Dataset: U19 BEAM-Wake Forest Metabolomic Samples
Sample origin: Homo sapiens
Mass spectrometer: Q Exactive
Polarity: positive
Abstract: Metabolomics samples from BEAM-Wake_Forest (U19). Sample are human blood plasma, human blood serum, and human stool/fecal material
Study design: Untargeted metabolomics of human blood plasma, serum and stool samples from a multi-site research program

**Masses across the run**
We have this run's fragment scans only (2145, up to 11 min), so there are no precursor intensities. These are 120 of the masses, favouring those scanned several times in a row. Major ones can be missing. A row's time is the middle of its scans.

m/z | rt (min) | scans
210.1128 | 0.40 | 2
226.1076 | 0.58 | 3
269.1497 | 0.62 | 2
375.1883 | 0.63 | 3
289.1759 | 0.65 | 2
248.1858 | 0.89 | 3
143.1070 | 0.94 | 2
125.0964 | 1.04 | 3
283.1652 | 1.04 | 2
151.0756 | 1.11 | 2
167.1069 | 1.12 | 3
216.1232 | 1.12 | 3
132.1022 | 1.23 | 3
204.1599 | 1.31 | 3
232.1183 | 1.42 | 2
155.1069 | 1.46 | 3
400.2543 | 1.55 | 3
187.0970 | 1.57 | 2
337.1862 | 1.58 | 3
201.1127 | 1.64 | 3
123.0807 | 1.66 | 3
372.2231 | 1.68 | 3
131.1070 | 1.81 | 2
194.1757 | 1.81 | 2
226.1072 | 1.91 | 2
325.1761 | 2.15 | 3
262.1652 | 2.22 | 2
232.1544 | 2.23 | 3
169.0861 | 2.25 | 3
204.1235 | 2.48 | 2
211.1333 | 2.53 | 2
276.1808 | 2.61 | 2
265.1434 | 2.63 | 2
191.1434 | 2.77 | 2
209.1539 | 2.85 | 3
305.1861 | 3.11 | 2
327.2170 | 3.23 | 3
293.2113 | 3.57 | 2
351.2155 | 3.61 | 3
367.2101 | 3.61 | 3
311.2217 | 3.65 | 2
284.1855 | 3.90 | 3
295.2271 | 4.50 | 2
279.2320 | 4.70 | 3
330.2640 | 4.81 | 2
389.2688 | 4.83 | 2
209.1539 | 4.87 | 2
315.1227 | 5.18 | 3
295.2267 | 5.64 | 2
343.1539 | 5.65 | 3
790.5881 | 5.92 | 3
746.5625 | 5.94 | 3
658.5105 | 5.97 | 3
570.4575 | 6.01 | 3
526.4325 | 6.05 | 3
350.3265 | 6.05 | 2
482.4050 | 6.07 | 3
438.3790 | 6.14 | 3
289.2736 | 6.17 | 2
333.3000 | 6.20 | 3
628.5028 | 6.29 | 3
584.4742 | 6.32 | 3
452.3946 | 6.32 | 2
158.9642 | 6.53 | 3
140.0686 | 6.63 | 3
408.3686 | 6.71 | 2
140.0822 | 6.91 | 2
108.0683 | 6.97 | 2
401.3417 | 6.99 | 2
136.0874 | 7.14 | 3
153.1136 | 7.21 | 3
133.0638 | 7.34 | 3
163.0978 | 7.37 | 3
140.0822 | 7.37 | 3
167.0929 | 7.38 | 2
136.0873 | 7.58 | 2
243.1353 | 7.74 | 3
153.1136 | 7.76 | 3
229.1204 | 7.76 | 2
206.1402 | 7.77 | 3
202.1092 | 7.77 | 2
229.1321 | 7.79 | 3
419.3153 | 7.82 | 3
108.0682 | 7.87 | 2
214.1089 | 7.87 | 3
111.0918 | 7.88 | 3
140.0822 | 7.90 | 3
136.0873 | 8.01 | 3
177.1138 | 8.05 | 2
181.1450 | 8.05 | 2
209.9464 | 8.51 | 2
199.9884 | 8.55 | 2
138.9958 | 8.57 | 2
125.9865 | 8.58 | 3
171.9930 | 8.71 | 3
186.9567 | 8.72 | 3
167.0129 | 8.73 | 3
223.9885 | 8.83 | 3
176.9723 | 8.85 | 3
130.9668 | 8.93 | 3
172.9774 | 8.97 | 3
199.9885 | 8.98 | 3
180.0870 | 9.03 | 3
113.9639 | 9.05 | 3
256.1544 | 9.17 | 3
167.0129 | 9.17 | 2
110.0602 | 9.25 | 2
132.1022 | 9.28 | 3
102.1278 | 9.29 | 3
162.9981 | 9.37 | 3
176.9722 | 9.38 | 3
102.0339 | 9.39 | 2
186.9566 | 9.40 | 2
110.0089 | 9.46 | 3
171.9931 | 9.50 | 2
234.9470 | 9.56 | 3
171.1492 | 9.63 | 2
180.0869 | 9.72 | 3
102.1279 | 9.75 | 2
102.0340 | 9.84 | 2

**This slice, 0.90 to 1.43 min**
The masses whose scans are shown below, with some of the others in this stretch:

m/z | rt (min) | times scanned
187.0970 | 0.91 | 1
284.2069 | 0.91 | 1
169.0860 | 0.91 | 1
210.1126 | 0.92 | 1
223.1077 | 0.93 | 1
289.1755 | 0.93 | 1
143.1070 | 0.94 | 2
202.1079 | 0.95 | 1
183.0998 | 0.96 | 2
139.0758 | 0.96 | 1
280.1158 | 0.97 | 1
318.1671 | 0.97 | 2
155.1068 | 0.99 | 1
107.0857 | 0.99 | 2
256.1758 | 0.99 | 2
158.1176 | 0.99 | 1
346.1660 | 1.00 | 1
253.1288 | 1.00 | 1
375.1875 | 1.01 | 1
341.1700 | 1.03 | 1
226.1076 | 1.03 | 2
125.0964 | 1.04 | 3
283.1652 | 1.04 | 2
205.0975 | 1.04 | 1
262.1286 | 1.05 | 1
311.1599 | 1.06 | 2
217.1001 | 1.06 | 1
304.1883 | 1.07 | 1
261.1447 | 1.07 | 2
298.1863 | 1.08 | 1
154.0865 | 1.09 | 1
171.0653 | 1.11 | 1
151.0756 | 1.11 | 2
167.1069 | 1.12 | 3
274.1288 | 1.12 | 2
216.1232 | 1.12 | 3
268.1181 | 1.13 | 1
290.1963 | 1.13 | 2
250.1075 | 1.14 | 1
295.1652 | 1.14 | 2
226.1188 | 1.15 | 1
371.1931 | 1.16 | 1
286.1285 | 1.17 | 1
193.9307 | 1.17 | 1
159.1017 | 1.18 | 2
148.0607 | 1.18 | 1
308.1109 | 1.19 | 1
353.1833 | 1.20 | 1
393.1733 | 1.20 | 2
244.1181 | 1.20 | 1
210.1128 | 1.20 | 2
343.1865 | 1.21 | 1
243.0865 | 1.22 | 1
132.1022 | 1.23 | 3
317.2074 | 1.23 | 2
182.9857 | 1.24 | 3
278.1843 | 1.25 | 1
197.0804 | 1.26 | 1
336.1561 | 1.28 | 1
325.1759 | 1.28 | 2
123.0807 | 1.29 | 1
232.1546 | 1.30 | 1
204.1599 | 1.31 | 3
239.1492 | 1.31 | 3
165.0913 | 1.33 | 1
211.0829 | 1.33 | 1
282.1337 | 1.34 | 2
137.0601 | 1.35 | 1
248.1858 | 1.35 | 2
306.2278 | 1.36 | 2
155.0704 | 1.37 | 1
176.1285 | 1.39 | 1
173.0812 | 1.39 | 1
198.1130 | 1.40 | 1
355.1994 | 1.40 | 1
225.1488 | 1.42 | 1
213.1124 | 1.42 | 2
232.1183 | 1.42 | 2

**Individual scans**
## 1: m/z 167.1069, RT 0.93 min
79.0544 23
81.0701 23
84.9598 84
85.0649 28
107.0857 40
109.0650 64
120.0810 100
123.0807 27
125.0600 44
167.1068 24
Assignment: Mass differences fit C3H6 to 125.0600, C2H4O2 to 107.0857. Low-mass fragments fit 125.0600 C7H9O2+, 123.0807 C8H11O+, 120.0810 C8H10N+, 109.0650 C7H9O+, 107.0857 C8H11+, 85.0649 C5H9O+, 81.0701 C6H9+, 79.0544 C6H7+. No confident formula. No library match.

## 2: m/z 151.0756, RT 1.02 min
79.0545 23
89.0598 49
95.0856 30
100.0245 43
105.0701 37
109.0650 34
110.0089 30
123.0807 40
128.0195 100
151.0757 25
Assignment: Ion C9H11O2+, likely [M+H]+ of C9H10O2; structure open.
Peaks: 151.0757 = C9H11O2+ (precursor) | 123.0807 = C8H11O+ (loss of CO) | 109.0650 = C7H9O+ (loss of C2H2O) | 105.0701 = C8H9+ (loss of CH2O2) | 95.0856 = C7H11+ (loss of C2O2) | 79.0545 = C6H7+ (loss of C3H4O2)

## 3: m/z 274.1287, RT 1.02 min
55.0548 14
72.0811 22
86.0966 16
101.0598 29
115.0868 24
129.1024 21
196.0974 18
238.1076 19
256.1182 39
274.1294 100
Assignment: Tentative composition C12H20NO6+.
Peaks: 274.1294 = C12H20NO6+ (precursor) | 256.1182 = C12H18NO5+ (loss of H2O) | 238.1076 = C12H16NO4+ (loss of 2 H2O) | 196.0974 = C10H14NO3+ (loss of C2H6O3) | 101.0598 = C5H9O2+ | 86.0966 = C5H12N+ | 72.0811 = C4H10N+ | 55.0548 = C4H7+

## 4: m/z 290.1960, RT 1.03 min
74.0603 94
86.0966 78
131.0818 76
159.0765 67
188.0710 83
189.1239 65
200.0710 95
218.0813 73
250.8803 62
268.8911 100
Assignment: Tentative composition C14H28NO5+. A better scan would help confirm this. Much of the strong signal is not assigned to this ion.

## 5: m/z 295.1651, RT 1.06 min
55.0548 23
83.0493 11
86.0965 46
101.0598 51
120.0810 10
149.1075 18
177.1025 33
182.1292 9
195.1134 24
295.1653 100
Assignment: Ion C15H23N2O4+, likely [M+H]+ of C15H22N2O4; structure open. Class: Carboxylic acids and derivatives. A better scan would help confirm this.
Peaks: 295.1653 = C15H23N2O4+ (precursor) | 195.1134 = C10H15N2O2+ | 177.1025 = C10H13N2O+ | 149.1075 = C9H13N2+ | 120.0810 = C8H10N+ | 101.0598 = C5H9O2+ | 86.0965 = C5H12N+ | 83.0493 = C5H7O+ | 55.0548 = C4H7+
Chance of each structure for C15H22N2O4 [M+H]+: H-Leu-Tyr-OH, CC(C)CC(N)C(=O)NC(Cc1ccc(O)cc1)C(=O)O 0.15 | Ile-Tyr, CCC(C)C(N)C(=O)NC(Cc1ccc(O)cc1)C(=O)O 0.09 | not listed 0.76

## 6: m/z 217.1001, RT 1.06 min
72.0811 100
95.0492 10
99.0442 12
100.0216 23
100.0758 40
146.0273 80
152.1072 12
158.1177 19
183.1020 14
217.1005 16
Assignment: Low-mass fragments fit 158.1177 C8H16NO2+, 152.1072 C9H14NO+, 100.0758 C5H10NO+, 99.0442 C5H7O2+, 95.0492 C6H7O+, 72.0811 C4H10N+. Ranked ion formulas (unconfirmed): C9H17N2O2S+, score 0.25. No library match.

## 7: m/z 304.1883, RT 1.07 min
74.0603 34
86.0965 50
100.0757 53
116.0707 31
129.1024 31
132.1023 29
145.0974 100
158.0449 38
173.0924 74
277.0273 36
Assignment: Ion C13H26N3O5+, likely [M+H]+ of C13H25N3O5; structure open.
Peaks: 173.0924 = C7H13N2O3+ | 158.0449 = C6H8NO4+ | 145.0974 = C6H13N2O2+ | 132.1023 = C6H14NO2+ | 129.1024 = C6H13N2O+ | 116.0707 = C5H10NO2+ | 100.0757 = C5H10NO+ | 86.0965 = C5H12N+ | 74.0603 = C3H8NO+
Chance of each structure for C13H25N3O5 [M+H]+: Thr-Ala-Ile, CCC(C)C(NC(=O)C(C)NC(=O)C(N)C(C)O)C(=O)O 0.08 | Thr-Ala-Leu, CC(C)CC(NC(=O)C(C)NC(=O)C(N)C(C)O)C(=O)O 0.05 | Ala-Thr-Ile, CCC(C)C(NC(=O)C(NC(=O)C(C)N)C(C)O)C(=O)O 0.03 | not listed 0.84

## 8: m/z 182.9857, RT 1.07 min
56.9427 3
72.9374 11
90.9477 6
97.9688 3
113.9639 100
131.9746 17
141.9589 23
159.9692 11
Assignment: Likely inorganic or metal-containing ion.

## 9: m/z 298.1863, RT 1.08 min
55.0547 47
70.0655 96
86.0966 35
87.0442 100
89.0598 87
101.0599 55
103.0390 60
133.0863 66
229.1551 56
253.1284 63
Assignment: Ion formula C12H28NO7+; adduct and structure open. A better scan would help confirm this.
Peaks: 253.1284 = C10H21O7+ (loss of C2H7N) | 133.0863 = C6H13O3+ | 103.0390 = C4H7O3+ | 101.0599 = C5H9O2+ | 89.0598 = C4H9O2+ | 87.0442 = C4H7O2+ | 55.0547 = C4H7+

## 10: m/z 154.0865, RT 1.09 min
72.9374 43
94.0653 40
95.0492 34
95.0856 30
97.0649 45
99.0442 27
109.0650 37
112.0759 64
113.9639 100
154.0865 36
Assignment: Tentative composition C8H12NO2+.
Peaks: 154.0865 = C8H12NO2+ (precursor) | 112.0759 = C6H10NO+ (loss of C2H2O) | 109.0650 = C7H9O+ (loss of CH3NO) | 99.0442 = C5H7O2+ (loss of C3H5N) | 97.0649 = C6H9O+ (loss of C2H3NO) | 95.0856 = C7H11+ (loss of CHNO2) | 95.0492 = C6H7O+ (loss of C2H5NO) | 94.0653 = C6H8N+ (loss of C2H4O2)

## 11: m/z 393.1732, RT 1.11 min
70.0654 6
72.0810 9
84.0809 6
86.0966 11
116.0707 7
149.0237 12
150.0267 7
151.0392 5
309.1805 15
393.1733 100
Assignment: Low-mass fragments fit 116.0707 C5H10NO2+, 86.0966 C5H12N+, 84.0809 C5H10N+, 72.0810 C4H10N+, 70.0654 C4H8N+. No confident formula. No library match.

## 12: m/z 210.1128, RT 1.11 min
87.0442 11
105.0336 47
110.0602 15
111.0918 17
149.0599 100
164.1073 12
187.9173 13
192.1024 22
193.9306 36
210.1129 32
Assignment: Tentative composition C11H16NO3+.
Peaks: 210.1129 = C11H16NO3+ (precursor) | 192.1024 = C11H14NO2+ (loss of H2O) | 164.1073 = C10H14NO+ (loss of CH2O2) | 149.0599 = C9H9O2+ (loss of C2H7NO) | 110.0602 = C6H8NO+ | 105.0336 = C7H5O+ | 87.0442 = C4H7O2+
Chance of each structure for C11H15NO3 [M+H]+: N,N-bis(2-hydroxyethyl)benzamide, O=C(c1ccccc1)N(CCO)CCO 0.13 | not listed 0.87

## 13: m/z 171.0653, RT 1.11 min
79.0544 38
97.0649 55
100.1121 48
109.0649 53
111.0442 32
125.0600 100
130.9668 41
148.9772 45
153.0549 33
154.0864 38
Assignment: Mass differences fit H2O to 153.0549, CH2O2 to 125.0600, C2H4O2 to 111.0442, C2H2O3 to 97.0649. Low-mass fragments fit 153.0549 C8H9O3+, 125.0600 C7H9O2+, 111.0442 C6H7O2+, 109.0649 C7H9O+, 97.0649 C6H9O+, 79.0544 C6H7+. No confident formula. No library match.

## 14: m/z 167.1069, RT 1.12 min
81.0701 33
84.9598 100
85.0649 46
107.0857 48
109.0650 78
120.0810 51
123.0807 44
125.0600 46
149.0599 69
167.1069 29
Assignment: Mass differences fit C3H6 to 125.0600, C2H4O2 to 107.0857. Low-mass fragments fit 125.0600 C7H9O2+, 123.0807 C8H11O+, 120.0810 C8H10N+, 109.0650 C7H9O+, 107.0857 C8H11+, 85.0649 C5H9O+, 81.0701 C6H9+. No confident formula. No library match.

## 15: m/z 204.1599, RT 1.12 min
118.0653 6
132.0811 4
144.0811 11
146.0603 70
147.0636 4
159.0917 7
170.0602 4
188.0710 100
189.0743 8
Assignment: No confident formula. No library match.

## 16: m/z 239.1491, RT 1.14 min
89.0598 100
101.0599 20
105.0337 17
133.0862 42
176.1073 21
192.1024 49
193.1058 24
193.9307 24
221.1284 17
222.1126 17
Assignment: Tentative composition C10H23O6+.

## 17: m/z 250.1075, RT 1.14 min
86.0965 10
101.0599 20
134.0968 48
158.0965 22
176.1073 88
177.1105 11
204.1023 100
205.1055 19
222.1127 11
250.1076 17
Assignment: Ion formula C13H16NO4+; adduct and structure open.
Peaks: 250.1076 = C13H16NO4+ (precursor) | 222.1127 = C12H16NO3+ (loss of CO) | 204.1023 = C12H14NO2+ (loss of CH2O2) | 176.1073 = C11H14NO+ (loss of C2H2O3) | 158.0965 = C11H12N+ (loss of C2H4O4) | 134.0968 = C9H12N+ | 101.0599 = C5H9O2+ | 86.0965 = C5H12N+

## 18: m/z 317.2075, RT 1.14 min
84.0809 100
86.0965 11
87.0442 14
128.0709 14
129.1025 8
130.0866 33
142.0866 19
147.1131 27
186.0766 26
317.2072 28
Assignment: Ion C15H29N2O5+, likely [M+H]+ of C15H28N2O5; structure open. Class: Carboxylic acids and derivatives.
Peaks: 317.2072 = C15H29N2O5+ (precursor) | 186.0766 = C8H12NO4+ | 147.1131 = C6H15N2O2+ | 142.0866 = C7H12NO2+ | 130.0866 = C6H12NO2+ | 129.1025 = C6H13N2O+ | 128.0709 = C6H10NO2+ | 87.0442 = C4H7O2+ | 86.0965 = C5H12N+ | 84.0809 = C5H10N+
Chance of each structure for C15H28N2O5 [M+H]+: 9-[[(5S)-5-amino-5-carboxypentyl]amino]-9-oxononanoic acid, NC(CCCCNC(=O)CCCCCCCC(=O)O)C(=O)O 0.13 | 9-[[(1S)-5-amino-1-carboxypentyl]amino]-9-oxononanoic acid, NCCCCC(NC(=O)CCCCCCCC(=O)O)C(=O)O (in silico) 0.04 | not listed 0.83

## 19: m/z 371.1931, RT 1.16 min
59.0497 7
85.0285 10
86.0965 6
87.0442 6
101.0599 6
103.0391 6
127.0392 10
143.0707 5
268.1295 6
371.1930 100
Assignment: Tentative composition C16H27N4O6+. A better scan would help confirm this.
Peaks: 371.1930 = C16H27N4O6+ (precursor) | 268.1295 = C12H18N3O4+ | 143.0707 = C7H11O3+ | 127.0392 = C6H7O3+ | 103.0391 = C4H7O3+ | 101.0599 = C5H9O2+ | 87.0442 = C4H7O2+ | 86.0965 = C5H12N+ | 85.0285 = C4H5O2+ | 59.0497 = C3H7O+

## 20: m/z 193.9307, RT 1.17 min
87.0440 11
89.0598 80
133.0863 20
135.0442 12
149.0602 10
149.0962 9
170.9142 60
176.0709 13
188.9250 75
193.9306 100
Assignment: No confident formula. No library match.

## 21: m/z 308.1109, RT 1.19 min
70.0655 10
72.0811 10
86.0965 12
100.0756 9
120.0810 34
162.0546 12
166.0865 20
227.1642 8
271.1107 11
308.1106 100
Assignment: Low-mass fragments fit 166.0865 C9H12NO2+, 120.0810 C8H10N+, 100.0756 C5H10NO+, 86.0965 C5H12N+, 72.0811 C4H10N+, 70.0655 C4H8N+. No confident formula. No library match.

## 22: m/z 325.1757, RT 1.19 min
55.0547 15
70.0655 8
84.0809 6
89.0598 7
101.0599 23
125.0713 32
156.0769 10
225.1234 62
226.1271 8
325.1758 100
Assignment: Ion C16H25N2O5+, likely [M+H]+ of C16H24N2O5; structure open. A better scan would help confirm this.
Peaks: 325.1758 = C16H25N2O5+ (precursor) | 225.1234 = C11H17N2O3+ | 125.0713 = C6H9N2O+ | 101.0599 = C5H9O2+ | 89.0598 = C4H9O2+ | 84.0809 = C5H10N+ | 70.0655 = C4H8N+ | 55.0547 = C4H7+

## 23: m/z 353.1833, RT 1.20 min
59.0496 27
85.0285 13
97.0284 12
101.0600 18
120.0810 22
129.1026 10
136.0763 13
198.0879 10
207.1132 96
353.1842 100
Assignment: Low-mass fragments fit 136.0763 C8H10NO+, 129.1026 C6H13N2O+, 120.0810 C8H10N+, 101.0600 C5H9O2+, 97.0284 C5H5O2+, 85.0285 C4H5O2+, 59.0496 C3H7O+. No confident formula. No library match.

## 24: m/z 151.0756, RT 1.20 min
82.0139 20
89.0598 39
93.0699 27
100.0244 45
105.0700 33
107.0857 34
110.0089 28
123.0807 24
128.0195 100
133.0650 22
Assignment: Ion C9H11O2+, likely [M+H]+ of C9H10O2; structure open.

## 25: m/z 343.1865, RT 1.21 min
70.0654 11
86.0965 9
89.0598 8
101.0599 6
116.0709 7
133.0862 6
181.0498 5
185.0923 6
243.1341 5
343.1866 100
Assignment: Tentative composition C16H27N2O6+. A better scan would help confirm this.
Peaks: 343.1866 = C16H27N2O6+ (precursor) | 243.1341 = C11H19N2O4+ | 185.0923 = C8H13N2O3+ | 181.0498 = C9H9O4+ | 133.0862 = C6H13O3+ | 116.0709 = C5H10NO2+ | 101.0599 = C5H9O2+ | 89.0598 = C4H9O2+ | 86.0965 = C5H12N+ | 70.0654 = C4H8N+

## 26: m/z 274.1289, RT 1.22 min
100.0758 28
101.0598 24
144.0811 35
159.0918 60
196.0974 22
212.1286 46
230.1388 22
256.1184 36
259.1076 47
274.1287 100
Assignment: Tentative composition C12H20NO6+.
Peaks: 274.1287 = C12H20NO6+ (precursor) | 256.1184 = C12H18NO5+ (loss of H2O) | 230.1388 = C11H20NO4+ (loss of CO2) | 212.1286 = C11H18NO3+ (loss of CH2O3) | 196.0974 = C10H14NO3+ (loss of C2H6O3) | 144.0811 = C10H10N+ | 101.0598 = C5H9O2+ | 100.0758 = C5H10NO+

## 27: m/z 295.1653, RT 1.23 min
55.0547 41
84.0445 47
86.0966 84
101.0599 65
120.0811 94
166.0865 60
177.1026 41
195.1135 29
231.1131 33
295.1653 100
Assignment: Ion C15H23N2O4+, likely [M+H]+ of C15H22N2O4; structure open. Class: Carboxylic acids and derivatives. A better scan would help confirm this.
Peaks: 295.1653 = C15H23N2O4+ (precursor) | 231.1131 = C13H15N2O2+ | 195.1135 = C10H15N2O2+ | 177.1026 = C10H13N2O+ | 166.0865 = C9H12NO2+ | 120.0811 = C8H10N+ | 101.0599 = C5H9O2+ | 86.0966 = C5H12N+ | 84.0445 = C4H6NO+ | 55.0547 = C4H7+
Chance of each structure for C15H22N2O4 [M+H]+: Ile-Tyr, CCC(C)C(N)C(=O)NC(Cc1ccc(O)cc1)C(=O)O 0.06 | H-Leu-Tyr-OH, CC(C)CC(N)C(=O)NC(Cc1ccc(O)cc1)C(=O)O 0.04 | not listed 0.90

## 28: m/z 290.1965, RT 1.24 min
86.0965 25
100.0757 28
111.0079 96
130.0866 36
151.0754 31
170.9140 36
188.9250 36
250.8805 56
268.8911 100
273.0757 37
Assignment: Ion formula C14H28NO5+; adduct and structure open. A better scan would help confirm this.
Peaks: 151.0754 = C9H11O2+ | 130.0866 = C6H12NO2+ | 111.0079 = C5H3O3+ | 100.0757 = C5H10NO+ | 86.0965 = C5H12N+

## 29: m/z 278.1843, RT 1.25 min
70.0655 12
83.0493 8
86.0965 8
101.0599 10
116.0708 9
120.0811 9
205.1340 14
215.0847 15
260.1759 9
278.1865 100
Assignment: Low-mass fragments fit 116.0708 C5H10NO2+, 101.0599 C5H9O2+, 86.0965 C5H12N+, 83.0493 C5H7O+, 70.0655 C4H8N+. No confident formula. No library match.

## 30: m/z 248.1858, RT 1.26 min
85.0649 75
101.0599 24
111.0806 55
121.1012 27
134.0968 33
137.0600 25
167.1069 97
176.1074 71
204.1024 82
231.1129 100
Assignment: Ion formula C12H26NO4+; adduct and structure open.
Peaks: 167.1069 = C10H15O2+ | 121.1012 = C9H13+ | 111.0806 = C7H11O+ | 101.0599 = C5H9O2+ | 85.0649 = C5H9O+

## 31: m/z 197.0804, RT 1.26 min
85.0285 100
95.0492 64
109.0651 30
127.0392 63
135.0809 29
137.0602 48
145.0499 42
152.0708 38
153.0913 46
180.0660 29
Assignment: Mass differences fit CO2 to 153.0913, C2H4O2 to 137.0602. Low-mass fragments fit 153.0913 C9H13O2+, 152.0708 C8H10NO2+, 145.0499 C6H9O4+, 137.0602 C8H9O2+, 135.0809 C9H11O+, 127.0392 C6H7O3+, 109.0651 C7H9O+, 95.0492 C6H7O+, 85.0285 C4H5O2+. No confident formula. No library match.

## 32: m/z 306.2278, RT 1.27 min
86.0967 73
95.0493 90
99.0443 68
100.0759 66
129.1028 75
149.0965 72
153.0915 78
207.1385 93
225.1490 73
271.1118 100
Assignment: Tentative composition C15H32NO5+. This ion alone may not settle the call.
Peaks: 225.1490 = C13H21O3+ | 207.1385 = C13H19O2+ | 153.0915 = C9H13O2+ | 149.0965 = C10H13O+ | 100.0759 = C5H10NO+ | 99.0443 = C5H7O2+ | 95.0493 = C6H7O+ | 86.0967 = C5H12N+

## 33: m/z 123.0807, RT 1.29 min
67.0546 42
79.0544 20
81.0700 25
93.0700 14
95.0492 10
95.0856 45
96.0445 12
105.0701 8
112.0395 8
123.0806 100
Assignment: Ion C8H11O+, likely [M+H]+ of C8H10O; structure open.
Peaks: 123.0806 = C8H11O+ (precursor) | 105.0701 = C8H9+ (loss of H2O) | 95.0856 = C7H11+ (loss of CO) | 95.0492 = C6H7O+ (loss of C2H4) | 93.0700 = C7H9+ (loss of CH2O) | 81.0700 = C6H9+ (loss of C2H2O) | 79.0544 = C6H7+ (loss of C2H4O) | 67.0546 = C5H7+ (loss of C3H4O)

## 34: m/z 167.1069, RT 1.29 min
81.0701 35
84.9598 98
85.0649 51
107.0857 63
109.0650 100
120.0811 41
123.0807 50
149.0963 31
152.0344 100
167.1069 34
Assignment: Mass differences fit H2O to 149.0963, C2H4O2 to 107.0857. Low-mass fragments fit 149.0963 C10H13O+, 123.0807 C8H11O+, 120.0811 C8H10N+, 109.0650 C7H9O+, 107.0857 C8H11+, 85.0649 C5H9O+, 81.0701 C6H9+. No confident formula. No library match.

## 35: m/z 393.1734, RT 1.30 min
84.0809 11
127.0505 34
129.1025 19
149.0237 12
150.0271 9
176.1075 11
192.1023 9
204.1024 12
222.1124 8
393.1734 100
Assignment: Low-mass fragments fit 129.1025 C6H13N2O+, 127.0505 C5H7N2O2+, 84.0809 C5H10N+. No confident formula. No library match.

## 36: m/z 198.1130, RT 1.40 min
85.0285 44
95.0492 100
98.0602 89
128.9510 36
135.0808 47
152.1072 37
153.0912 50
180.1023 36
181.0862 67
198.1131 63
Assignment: Formula only (level 4): ion C10H16NO3+; adduct uncertain.
Peaks: 198.1131 = C10H16NO3+ (precursor) | 181.0862 = C10H13O3+ (loss of NH3) | 180.1023 = C10H14NO2+ (loss of H2O) | 153.0912 = C9H13O2+ (loss of CH3NO) | 152.1072 = C9H14NO+ (loss of CH2O2) | 135.0808 = C9H11O+ (loss of CH5NO2) | 98.0602 = C5H8NO+ | 95.0492 = C6H7O+ | 85.0285 = C4H5O2+

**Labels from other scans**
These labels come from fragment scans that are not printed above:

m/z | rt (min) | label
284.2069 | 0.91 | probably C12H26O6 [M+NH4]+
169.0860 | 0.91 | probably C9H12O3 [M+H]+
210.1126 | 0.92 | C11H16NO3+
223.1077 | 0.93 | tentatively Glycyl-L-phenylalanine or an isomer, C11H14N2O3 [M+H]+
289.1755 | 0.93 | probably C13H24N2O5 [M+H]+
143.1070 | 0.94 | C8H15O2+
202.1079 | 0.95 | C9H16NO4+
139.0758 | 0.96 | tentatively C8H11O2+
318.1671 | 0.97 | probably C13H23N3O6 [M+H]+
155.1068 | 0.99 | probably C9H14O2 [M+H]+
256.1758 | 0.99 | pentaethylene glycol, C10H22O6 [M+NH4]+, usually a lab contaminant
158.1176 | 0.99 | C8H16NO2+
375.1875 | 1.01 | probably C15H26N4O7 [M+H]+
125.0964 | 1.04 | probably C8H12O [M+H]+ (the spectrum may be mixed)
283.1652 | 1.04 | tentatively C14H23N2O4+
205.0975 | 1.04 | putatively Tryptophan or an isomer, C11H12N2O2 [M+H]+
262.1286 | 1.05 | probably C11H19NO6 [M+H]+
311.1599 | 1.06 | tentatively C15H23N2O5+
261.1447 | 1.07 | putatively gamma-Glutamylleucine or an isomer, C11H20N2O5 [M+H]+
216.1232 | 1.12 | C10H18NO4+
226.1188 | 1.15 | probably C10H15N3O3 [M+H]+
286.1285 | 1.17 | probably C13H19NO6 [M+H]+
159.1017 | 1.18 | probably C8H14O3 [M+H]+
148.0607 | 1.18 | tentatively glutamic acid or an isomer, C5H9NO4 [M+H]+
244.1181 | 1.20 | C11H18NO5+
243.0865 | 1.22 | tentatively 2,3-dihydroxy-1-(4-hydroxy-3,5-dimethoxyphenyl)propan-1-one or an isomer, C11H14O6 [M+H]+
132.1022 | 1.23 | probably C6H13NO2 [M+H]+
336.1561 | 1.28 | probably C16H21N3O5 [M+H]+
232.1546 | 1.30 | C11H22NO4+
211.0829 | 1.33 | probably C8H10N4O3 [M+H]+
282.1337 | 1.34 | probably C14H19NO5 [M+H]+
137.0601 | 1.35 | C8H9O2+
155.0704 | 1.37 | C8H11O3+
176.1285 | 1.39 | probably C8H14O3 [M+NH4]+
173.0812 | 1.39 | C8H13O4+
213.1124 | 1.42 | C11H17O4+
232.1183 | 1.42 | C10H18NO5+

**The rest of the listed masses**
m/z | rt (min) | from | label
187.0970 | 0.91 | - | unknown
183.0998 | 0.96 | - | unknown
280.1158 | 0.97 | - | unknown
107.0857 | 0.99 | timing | probably [M+H-H2O]+ of the molecule that gives 125.0964 (C8H12O)
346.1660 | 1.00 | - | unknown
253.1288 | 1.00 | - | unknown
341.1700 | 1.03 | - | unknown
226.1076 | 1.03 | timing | probably [M+H-2H2O]+ of the molecule that gives 262.1286 (C11H19NO6)
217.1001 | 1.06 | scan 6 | unknown
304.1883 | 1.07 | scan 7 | probably C13H25N3O5 [M+H]+
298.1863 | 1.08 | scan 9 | probably C12H28NO7+
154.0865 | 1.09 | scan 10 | tentatively C8H12NO2+
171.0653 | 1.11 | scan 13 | unknown
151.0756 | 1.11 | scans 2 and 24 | probably C9H10O2 [M+H]+
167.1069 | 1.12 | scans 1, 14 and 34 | unknown
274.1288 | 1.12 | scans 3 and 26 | tentatively C12H20NO6+
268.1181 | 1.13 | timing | probably [M+H-H2O]+ of the molecule that gives 286.1285 (C13H19NO6)
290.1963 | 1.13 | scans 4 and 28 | tentatively C14H28NO5+ (the spectrum may be mixed)
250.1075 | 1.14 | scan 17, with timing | probably [M+H-2H2O]+ of the molecule that gives 286.1285 (C13H19NO6)
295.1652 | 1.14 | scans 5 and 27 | probably C15H22N2O4 [M+H]+
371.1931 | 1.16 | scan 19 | tentatively C16H27N4O6+
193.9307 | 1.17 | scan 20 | unknown
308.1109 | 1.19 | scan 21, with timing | probably [M+Na]+ of the molecule that gives 286.1285 (C13H19NO6)
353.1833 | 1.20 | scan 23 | unknown
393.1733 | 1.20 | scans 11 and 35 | unknown
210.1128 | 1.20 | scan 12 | tentatively C11H16NO3+
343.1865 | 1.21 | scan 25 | tentatively C16H27N2O6+
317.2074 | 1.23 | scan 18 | probably C15H28N2O5 [M+H]+
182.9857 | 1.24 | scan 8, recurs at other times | probably an inorganic or metal-containing ion (perhaps background, or a peak's tail)
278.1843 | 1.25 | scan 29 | unknown
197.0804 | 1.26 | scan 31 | unknown
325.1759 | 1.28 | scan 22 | probably C16H24N2O5 [M+H]+
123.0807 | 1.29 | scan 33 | probably C8H10O [M+H]+
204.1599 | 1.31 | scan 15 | unknown
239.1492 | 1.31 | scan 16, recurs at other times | tentatively C10H23O6+ (perhaps background, or a peak's tail)
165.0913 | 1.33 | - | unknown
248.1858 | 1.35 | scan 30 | C12H26NO4+
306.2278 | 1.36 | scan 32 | tentatively C15H32NO5+
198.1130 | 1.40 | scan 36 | C10H16NO3+
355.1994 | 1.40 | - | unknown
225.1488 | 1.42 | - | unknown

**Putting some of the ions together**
- At 1.04 min, 2 masses probably come from one molecule, C8H12O: 125.0964 [M+H]+ and 107.0857 [M+H-H2O]+.
- At 1.05 min, 2 masses probably come from one molecule, C11H19NO6: 262.1286 [M+H]+ and 226.1076 [M+H-2H2O]+.
- At 1.17 min, 4 masses probably come from one molecule, C13H19NO6: 286.1285 [M+H]+, 308.1109 [M+Na]+, 268.1181 [M+H-H2O]+ and 250.1075 [M+H-2H2O]+.